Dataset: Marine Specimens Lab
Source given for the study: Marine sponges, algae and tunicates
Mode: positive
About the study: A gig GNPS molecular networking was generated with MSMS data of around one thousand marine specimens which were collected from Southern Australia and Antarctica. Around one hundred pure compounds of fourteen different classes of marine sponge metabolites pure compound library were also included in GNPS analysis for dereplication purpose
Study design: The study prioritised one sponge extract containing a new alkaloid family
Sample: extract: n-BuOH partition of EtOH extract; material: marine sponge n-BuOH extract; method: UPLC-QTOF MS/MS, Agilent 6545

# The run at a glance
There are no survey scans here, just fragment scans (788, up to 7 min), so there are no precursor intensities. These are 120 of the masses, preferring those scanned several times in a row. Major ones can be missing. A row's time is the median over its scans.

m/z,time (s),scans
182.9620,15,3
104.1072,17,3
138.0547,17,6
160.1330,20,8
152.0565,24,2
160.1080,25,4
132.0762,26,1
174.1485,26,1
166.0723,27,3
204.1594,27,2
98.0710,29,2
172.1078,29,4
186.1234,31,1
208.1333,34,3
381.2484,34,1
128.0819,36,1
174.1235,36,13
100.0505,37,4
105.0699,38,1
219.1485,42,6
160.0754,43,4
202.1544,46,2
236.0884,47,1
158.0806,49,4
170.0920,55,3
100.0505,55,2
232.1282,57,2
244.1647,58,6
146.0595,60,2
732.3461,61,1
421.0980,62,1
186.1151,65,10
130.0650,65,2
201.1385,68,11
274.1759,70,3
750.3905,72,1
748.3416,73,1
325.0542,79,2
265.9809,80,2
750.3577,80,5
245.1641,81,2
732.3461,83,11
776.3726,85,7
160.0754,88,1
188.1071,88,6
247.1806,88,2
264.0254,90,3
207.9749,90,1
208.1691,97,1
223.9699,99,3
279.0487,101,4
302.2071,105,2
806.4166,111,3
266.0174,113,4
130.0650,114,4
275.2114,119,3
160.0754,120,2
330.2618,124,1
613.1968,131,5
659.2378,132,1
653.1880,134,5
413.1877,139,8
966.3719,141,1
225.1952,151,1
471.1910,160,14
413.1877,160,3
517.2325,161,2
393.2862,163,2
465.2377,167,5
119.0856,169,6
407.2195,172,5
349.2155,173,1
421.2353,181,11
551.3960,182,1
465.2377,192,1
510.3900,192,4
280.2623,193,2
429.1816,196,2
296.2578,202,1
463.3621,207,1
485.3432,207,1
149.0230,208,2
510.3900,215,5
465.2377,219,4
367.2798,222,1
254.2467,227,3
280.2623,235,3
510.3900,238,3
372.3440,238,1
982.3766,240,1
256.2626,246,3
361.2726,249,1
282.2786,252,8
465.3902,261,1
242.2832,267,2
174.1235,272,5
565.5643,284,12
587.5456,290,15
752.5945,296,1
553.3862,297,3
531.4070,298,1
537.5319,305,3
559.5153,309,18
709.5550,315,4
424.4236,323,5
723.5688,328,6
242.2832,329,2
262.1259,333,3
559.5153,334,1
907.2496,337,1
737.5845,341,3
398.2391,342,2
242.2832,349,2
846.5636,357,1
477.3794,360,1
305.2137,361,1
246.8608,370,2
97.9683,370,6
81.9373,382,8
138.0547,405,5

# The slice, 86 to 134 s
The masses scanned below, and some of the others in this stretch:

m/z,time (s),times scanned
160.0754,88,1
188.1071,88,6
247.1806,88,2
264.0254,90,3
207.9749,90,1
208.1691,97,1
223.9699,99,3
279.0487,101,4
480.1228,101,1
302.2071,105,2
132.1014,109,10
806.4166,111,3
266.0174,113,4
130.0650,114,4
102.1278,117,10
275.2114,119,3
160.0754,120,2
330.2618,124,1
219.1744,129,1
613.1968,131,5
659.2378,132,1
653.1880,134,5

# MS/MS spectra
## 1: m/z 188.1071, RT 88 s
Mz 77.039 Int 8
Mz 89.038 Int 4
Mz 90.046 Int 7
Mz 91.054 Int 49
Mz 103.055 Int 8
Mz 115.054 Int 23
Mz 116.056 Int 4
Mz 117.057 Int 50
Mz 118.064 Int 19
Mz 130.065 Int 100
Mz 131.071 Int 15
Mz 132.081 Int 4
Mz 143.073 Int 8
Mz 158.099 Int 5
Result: Ion formula C12H14NO+; adduct and structure open. (p = 0.99). Class: Indoles and derivatives.
Peaks:
- 77.039: C6H5+
- 89.038: C7H5+
- 91.054: C7H7+
- 103.055: C8H7+
- 115.054: C9H7+
- 118.064: C8H8N+
- 130.065: C9H8N+
- 132.081: C9H10N+

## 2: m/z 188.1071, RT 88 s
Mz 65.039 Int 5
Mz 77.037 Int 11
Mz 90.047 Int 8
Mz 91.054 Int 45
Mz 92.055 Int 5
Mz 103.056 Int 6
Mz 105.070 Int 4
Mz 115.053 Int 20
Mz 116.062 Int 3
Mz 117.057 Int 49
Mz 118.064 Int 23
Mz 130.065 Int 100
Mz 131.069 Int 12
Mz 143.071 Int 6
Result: C12H14NO+; most likely C12H13NO as [M+H]+. No structure assigned. (p = 0.86). Class: Indoles and derivatives.
Peaks:
- 65.039: C5H5+
- 77.037: C6H5+
- 91.054: C7H7+
- 115.053: C9H7+
- 118.064: C8H8N+
- 130.065: C9H8N+

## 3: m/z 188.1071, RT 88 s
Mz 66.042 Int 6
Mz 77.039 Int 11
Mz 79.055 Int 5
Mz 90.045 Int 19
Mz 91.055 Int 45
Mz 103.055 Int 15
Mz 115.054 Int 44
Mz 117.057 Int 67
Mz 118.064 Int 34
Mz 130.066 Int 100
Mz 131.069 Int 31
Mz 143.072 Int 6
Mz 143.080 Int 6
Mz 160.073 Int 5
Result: C12H14NO+; most likely C12H13NO as [M+H]+. No structure assigned. (p = 0.86). Class: Indoles and derivatives.
Peaks:
- 77.039: C6H5+
- 79.055: C6H7+
- 91.055: C7H7+
- 103.055: C8H7+
- 115.054: C9H7+
- 118.064: C8H8N+
- 130.066: C9H8N+

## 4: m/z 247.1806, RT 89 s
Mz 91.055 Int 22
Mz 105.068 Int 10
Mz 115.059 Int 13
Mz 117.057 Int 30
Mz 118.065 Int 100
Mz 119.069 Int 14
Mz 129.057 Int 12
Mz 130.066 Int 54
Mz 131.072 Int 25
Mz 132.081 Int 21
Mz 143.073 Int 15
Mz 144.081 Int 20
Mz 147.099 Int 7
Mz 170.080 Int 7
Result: C15H23N2O+; most likely C15H22N2O as [M+H]+. No structure assigned. (p = 0.84). Class: Indoles and derivatives.
Peaks:
- 91.055: C7H7+
- 105.068: C8H9+
- 118.065: C8H8N+
- 130.066: C9H8N+
- 132.081: C9H10N+
- 144.081: C10H10N+

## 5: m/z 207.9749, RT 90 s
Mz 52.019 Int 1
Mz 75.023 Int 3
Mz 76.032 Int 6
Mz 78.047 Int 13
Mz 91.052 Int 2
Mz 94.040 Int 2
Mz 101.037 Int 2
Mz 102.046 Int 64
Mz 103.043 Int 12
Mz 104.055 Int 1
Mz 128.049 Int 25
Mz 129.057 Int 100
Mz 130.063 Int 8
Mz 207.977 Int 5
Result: C9H7BrN+; most likely C9H6BrN as [M+H]+. No structure assigned. (p = 0.81).
Candidates for C9H6BrN [M+H]+, with the chance of each:
- 0.18 6-bromoquinoline, Brc1ccc2ncccc2c1
- 0.07 7-bromoquinoline, Brc1ccc2cccnc2c1
- 0.03 5-bromo-2-ethenylbenzonitrile, C=Cc1ccc(Br)cc1C#N
- 0.72 none of these
Peaks:
- 128.049: C9H6N+
- 207.977: C9H7BrN+ precursor

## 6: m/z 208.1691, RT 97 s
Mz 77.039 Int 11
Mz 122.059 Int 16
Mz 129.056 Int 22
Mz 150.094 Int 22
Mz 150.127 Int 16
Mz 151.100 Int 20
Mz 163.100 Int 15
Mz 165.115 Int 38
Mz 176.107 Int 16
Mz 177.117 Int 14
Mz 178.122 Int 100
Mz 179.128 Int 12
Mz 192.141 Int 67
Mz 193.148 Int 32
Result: C13H22NO+; most likely C13H21NO as [M+H]+. No structure assigned. (p = 0.84).
Peaks:
- 77.039: C6H5+
- 122.059: C7H8NO+
- 150.127: C10H16N+
- 178.122: C11H16NO+

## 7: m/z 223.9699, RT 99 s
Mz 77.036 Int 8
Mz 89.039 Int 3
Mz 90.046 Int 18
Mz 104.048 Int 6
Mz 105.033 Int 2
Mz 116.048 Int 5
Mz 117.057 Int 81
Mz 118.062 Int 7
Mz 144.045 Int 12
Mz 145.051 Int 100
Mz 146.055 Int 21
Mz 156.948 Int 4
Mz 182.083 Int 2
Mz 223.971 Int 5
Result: C9H7BrNO+; most likely C9H6BrNO as [M+H]+. No structure assigned. (p = 0.96).
Peaks:
- 116.048: C8H6N+
- 144.045: C9H6NO+
- 223.971: C9H7BrNO+ precursor

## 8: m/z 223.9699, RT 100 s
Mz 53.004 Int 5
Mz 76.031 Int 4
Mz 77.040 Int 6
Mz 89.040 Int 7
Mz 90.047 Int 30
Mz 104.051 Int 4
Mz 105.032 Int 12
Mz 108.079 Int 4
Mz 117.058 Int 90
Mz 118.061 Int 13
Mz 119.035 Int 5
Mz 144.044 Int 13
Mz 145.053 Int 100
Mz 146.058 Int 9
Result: C9H7BrNO+; most likely C9H6BrNO as [M+H]+. No structure assigned. (p = 0.94).
Peaks:
- 53.004: C3HO+
- 77.040: C6H5+
- 89.040: C7H5+
- 104.051: C7H6N+
- 144.044: C9H6NO+

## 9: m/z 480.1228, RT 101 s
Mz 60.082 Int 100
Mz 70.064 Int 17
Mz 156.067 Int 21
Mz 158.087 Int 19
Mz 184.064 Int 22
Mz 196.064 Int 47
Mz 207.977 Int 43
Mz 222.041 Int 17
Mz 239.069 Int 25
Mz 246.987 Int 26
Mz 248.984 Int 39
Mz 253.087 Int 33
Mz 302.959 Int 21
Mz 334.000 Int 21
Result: Fragments with one fitting formula: 70.064 C4H8N+, 60.082 C3H10N+.

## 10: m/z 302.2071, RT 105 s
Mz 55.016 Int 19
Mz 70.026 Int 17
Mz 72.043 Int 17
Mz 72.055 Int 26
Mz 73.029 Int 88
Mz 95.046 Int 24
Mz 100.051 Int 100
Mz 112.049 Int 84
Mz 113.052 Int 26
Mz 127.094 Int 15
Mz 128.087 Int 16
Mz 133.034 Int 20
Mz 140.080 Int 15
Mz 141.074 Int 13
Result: Fragments with one fitting formula: 112.049 C4H6N3O+, 73.029 C3H5O2+, 72.043 C3H6NO+, 55.016 C3H3O+. Formula candidates: C14H28N3O4+ 0.18.

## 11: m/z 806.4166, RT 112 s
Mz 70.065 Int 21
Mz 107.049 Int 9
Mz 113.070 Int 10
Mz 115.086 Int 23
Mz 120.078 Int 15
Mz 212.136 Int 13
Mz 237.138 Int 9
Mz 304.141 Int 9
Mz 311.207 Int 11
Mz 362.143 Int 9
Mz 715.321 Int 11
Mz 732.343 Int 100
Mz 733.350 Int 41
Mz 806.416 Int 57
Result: Fragments with one fitting formula: 115.086 C5H11N2O+, 70.065 C4H8N+.

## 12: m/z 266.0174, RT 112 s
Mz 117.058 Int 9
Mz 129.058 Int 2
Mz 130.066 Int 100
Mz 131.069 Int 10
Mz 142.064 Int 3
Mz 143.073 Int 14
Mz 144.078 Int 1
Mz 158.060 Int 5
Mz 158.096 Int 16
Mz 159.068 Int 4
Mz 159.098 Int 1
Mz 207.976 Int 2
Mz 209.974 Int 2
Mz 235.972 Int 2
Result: Formula candidates: C12H13BrNO+ 0.52. The first would be C12H12BrNO as [M+H]+. If C12H13BrNO+: assigned product ions: 158.096 C11H12N+, 158.060 C10H8NO+, 130.066 C9H8N+.

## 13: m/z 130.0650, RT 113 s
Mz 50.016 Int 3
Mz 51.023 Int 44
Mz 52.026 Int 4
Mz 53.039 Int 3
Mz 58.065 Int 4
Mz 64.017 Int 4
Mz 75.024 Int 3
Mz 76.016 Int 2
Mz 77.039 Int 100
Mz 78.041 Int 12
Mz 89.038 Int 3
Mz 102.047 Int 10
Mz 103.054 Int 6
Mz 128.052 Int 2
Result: Ion formula C9H8N+; adduct and structure open. (p = 1.00).
Peaks:
- 51.023: C4H3+
- 64.017: C4H2N+
- 77.039: C6H5+
- 103.054: C8H7+

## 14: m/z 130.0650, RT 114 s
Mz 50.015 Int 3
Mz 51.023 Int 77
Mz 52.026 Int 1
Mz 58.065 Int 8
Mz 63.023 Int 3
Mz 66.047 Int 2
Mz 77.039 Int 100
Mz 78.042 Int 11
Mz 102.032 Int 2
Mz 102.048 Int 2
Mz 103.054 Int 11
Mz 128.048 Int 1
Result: Ion formula C9H8N+; adduct and structure open. (p = 1.00).
Peaks:
- 51.023: C4H3+
- 77.039: C6H5+
- 103.054: C8H7+

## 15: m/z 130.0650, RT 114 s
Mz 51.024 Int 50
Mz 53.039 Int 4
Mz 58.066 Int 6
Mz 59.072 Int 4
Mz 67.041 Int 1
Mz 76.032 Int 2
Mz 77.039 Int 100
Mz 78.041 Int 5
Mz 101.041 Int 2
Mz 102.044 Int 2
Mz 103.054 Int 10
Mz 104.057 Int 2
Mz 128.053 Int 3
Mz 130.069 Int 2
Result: Ion formula C9H8N+; adduct and structure open. (p = 1.00).
Peaks:
- 51.024: C4H3+
- 53.039: C4H5+
- 77.039: C6H5+
- 103.054: C8H7+

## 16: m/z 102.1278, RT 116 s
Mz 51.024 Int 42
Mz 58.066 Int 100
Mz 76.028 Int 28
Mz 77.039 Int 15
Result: C6H16N+; most likely C6H15N as [M+H]+. No structure assigned. (p = 0.95). Class: Organonitrogen compounds.
Peaks:
- 58.066: C3H8N+

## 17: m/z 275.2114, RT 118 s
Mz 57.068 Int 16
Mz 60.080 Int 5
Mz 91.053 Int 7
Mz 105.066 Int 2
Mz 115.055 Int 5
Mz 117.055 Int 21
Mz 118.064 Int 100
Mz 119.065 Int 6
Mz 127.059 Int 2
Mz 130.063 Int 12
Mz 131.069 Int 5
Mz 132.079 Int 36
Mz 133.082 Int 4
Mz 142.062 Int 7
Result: Fragments with one fitting formula: 60.080 C3H10N+.

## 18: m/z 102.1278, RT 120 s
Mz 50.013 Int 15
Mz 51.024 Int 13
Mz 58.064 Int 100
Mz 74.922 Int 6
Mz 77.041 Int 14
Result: C6H16N+; most likely C6H15N as [M+H]+. No structure assigned. (p = 0.97). Class: Organonitrogen compounds.
Candidates for C6H15N [M+H]+, with the chance of each:
- 0.38 Triethylamine, CCN(CC)CC
- 0.11 1,3-Dimethylbutylamine, CC(C)CC(C)N
- 0.09 Dipropylamine, CCCNCCC
- 0.42 none of these
Peaks:
- 58.064: C3H8N+

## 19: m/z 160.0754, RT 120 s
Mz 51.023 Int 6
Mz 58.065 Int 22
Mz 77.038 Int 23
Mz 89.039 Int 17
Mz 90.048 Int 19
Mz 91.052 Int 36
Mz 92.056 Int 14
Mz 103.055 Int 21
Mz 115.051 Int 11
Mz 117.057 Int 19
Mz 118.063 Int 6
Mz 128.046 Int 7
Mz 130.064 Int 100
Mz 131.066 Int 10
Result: C10H10NO+; most likely C10H9NO as [M+H]+. No structure assigned. (p = 0.97). Class: Indoles and derivatives.
Candidates for C10H9NO [M+H]+, with the chance of each:
- 0.14 Indole-3-acetaldehyde, O=CCc1c[nH]c2ccccc12
- 0.86 none of these
Peaks:
- 51.023: C4H3+
- 77.038: C6H5+
- 89.039: C7H5+
- 103.055: C8H7+
- 130.064: C9H8N+

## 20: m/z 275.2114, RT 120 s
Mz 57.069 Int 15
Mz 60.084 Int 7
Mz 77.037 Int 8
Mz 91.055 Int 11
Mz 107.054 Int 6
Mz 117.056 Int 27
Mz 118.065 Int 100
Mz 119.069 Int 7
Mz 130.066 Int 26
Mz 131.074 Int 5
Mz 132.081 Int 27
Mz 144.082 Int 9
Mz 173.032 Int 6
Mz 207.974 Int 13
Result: C17H27N2O+; most likely C17H26N2O as [M+H]+. No structure assigned. (p = 0.82).
Peaks:
- 57.069: C4H9+
- 91.055: C7H7+
- 118.065: C8H8N+
- 130.066: C9H8N+
- 132.081: C9H10N+

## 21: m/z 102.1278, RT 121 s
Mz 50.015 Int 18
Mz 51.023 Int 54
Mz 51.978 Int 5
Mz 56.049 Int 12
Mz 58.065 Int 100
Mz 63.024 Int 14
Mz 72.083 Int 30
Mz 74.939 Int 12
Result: Likely Triethylamine, CCN(CC)CC (C6H15N, [M+H]+).

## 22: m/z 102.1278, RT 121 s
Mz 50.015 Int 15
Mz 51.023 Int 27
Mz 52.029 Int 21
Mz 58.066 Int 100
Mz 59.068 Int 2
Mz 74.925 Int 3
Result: Likely Triethylamine, CCN(CC)CC (C6H15N, [M+H]+). (p = 0.75). Class: Organonitrogen compounds.
Candidates for C6H15N [M+H]+, with the chance of each:
- 0.75 Triethylamine, CCN(CC)CC
- 0.25 none of these
Peaks:
- 58.066: C3H8N+

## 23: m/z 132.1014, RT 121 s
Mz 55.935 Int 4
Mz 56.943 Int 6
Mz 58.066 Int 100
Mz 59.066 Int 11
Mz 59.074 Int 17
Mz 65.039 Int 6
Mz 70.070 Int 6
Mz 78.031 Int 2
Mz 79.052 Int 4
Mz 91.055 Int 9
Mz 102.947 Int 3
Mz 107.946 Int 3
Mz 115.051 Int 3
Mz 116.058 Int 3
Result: C6H14NO2+; most likely C6H13NO2 as [M+H]+. No structure assigned. (p = 0.97).
Peaks:
- 58.066: C3H8N+
- 65.039: C5H5+

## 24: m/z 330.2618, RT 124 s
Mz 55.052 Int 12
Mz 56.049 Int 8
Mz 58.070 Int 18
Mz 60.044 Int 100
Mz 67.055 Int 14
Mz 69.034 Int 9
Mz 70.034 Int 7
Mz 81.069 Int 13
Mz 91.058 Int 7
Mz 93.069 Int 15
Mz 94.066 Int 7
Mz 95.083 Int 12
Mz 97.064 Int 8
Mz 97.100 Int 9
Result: Best ion formula, uncertain: C18H36NO4+. (p = 0.83).
Peaks:
- 56.049: C3H6N+
- 60.044: C2H6NO+
- 67.055: C5H7+
- 69.034: C4H5O+
- 81.069: C6H9+
- 93.069: C7H9+
- 94.066: C6H8N+
- 97.064: C6H9O+
- 97.100: C7H13+

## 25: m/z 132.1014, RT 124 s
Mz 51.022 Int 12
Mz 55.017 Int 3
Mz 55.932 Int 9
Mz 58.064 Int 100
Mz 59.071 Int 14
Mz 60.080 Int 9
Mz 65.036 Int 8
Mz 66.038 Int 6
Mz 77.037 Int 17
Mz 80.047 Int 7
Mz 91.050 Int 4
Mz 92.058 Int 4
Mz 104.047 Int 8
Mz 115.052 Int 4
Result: Ion formula C6H14NO2+; adduct and structure open. (p = 1.00). Class: Carboxylic acids and derivatives.
Peaks:
- 51.022: C4H3+
- 58.064: C3H8N+
- 60.080: C3H10N+

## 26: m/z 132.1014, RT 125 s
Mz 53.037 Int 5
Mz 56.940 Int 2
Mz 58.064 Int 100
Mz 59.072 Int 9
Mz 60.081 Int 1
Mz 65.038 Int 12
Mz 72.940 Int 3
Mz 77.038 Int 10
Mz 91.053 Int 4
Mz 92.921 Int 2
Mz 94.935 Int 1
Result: Ion formula C6H14NO2+; adduct and structure open. This scan alone may not settle the call. (p = 0.98).
Candidates, with the chance of each:
- 0.30 Alanine betaine, CC(C(=O)[O-])[N+](C)(C)C as [M+H]+
- 0.06 (2-methoxy-2-oxoethyl)-trimethylazanium, COC(=O)C[N+](C)(C)C as [M]+
- 0.04 Beta-alanine betaine, C[N+](C)(C)CCC(=O)[O-] as [M+H]+
- 0.03 (3-hydroxy-2-oxopropyl)-trimethylazanium, C[N+](C)(C)CC(=O)CO as [M]+
- 0.57 none of these
Peaks:
- 58.064: C3H8N+
- 65.038: C5H5+

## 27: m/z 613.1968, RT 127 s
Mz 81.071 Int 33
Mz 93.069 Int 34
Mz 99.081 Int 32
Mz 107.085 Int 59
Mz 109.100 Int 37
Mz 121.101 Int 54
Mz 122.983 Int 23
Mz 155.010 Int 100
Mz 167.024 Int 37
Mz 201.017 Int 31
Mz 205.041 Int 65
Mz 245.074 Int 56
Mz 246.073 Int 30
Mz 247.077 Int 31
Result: Fragments with one fitting formula: 121.101 C9H13+.

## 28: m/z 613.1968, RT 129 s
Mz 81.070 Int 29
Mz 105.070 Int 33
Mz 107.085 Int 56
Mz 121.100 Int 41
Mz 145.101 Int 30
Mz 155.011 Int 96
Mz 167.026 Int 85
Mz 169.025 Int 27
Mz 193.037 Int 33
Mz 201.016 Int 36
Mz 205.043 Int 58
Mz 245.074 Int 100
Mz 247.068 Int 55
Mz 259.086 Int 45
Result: Fragments with one fitting formula: 105.070 C8H9+, 81.070 C6H9+.

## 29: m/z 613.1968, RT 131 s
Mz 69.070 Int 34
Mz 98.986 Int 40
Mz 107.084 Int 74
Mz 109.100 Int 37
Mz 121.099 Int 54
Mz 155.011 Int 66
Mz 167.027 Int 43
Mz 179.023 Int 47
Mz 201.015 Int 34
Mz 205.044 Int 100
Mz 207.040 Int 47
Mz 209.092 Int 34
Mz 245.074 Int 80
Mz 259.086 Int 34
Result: Fragments with one fitting formula: 69.070 C5H9+.

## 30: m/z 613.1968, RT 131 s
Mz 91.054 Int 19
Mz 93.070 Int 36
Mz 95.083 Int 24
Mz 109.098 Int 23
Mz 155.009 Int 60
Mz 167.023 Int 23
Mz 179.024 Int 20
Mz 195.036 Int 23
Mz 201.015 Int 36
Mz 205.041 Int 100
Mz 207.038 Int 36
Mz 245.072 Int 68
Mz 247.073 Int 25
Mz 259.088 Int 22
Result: Fragments with one fitting formula: 93.070 C7H9+.

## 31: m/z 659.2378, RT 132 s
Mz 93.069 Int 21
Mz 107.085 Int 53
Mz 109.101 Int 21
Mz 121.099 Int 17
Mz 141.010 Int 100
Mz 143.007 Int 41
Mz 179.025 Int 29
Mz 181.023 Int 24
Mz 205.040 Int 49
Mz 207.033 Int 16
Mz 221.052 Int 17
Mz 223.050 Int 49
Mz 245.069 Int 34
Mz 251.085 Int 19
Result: Fragments with one fitting formula: 109.101 C8H13+.

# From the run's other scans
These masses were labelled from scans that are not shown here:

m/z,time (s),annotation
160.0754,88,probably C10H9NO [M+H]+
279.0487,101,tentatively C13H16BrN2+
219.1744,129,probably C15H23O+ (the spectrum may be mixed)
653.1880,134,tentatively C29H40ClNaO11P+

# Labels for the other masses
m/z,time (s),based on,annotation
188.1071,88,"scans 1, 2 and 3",probably C12H13NO [M+H]+
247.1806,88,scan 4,probably C15H22N2O [M+H]+
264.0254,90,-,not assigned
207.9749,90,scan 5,probably C9H6BrN [M+H]+
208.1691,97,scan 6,probably C13H21NO [M+H]+
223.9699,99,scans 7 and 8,probably C9H6BrNO [M+H]+
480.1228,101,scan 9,not assigned
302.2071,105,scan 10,not assigned
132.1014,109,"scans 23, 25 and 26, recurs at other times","probably C6H13NO2 [M+H]+ (perhaps background, or a peak's tail)"
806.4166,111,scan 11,not assigned
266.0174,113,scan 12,not assigned
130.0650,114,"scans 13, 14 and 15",C9H8N+
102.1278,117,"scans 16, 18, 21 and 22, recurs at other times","likely Triethylamine, C6H15N [M+H]+, usually a lab contaminant (perhaps background, or a peak's tail)"
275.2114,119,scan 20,probably C17H26N2O [M+H]+
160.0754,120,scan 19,probably C10H9NO [M+H]+
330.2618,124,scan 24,tentatively C18H36NO4+
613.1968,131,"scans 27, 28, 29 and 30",not assigned
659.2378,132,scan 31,not assigned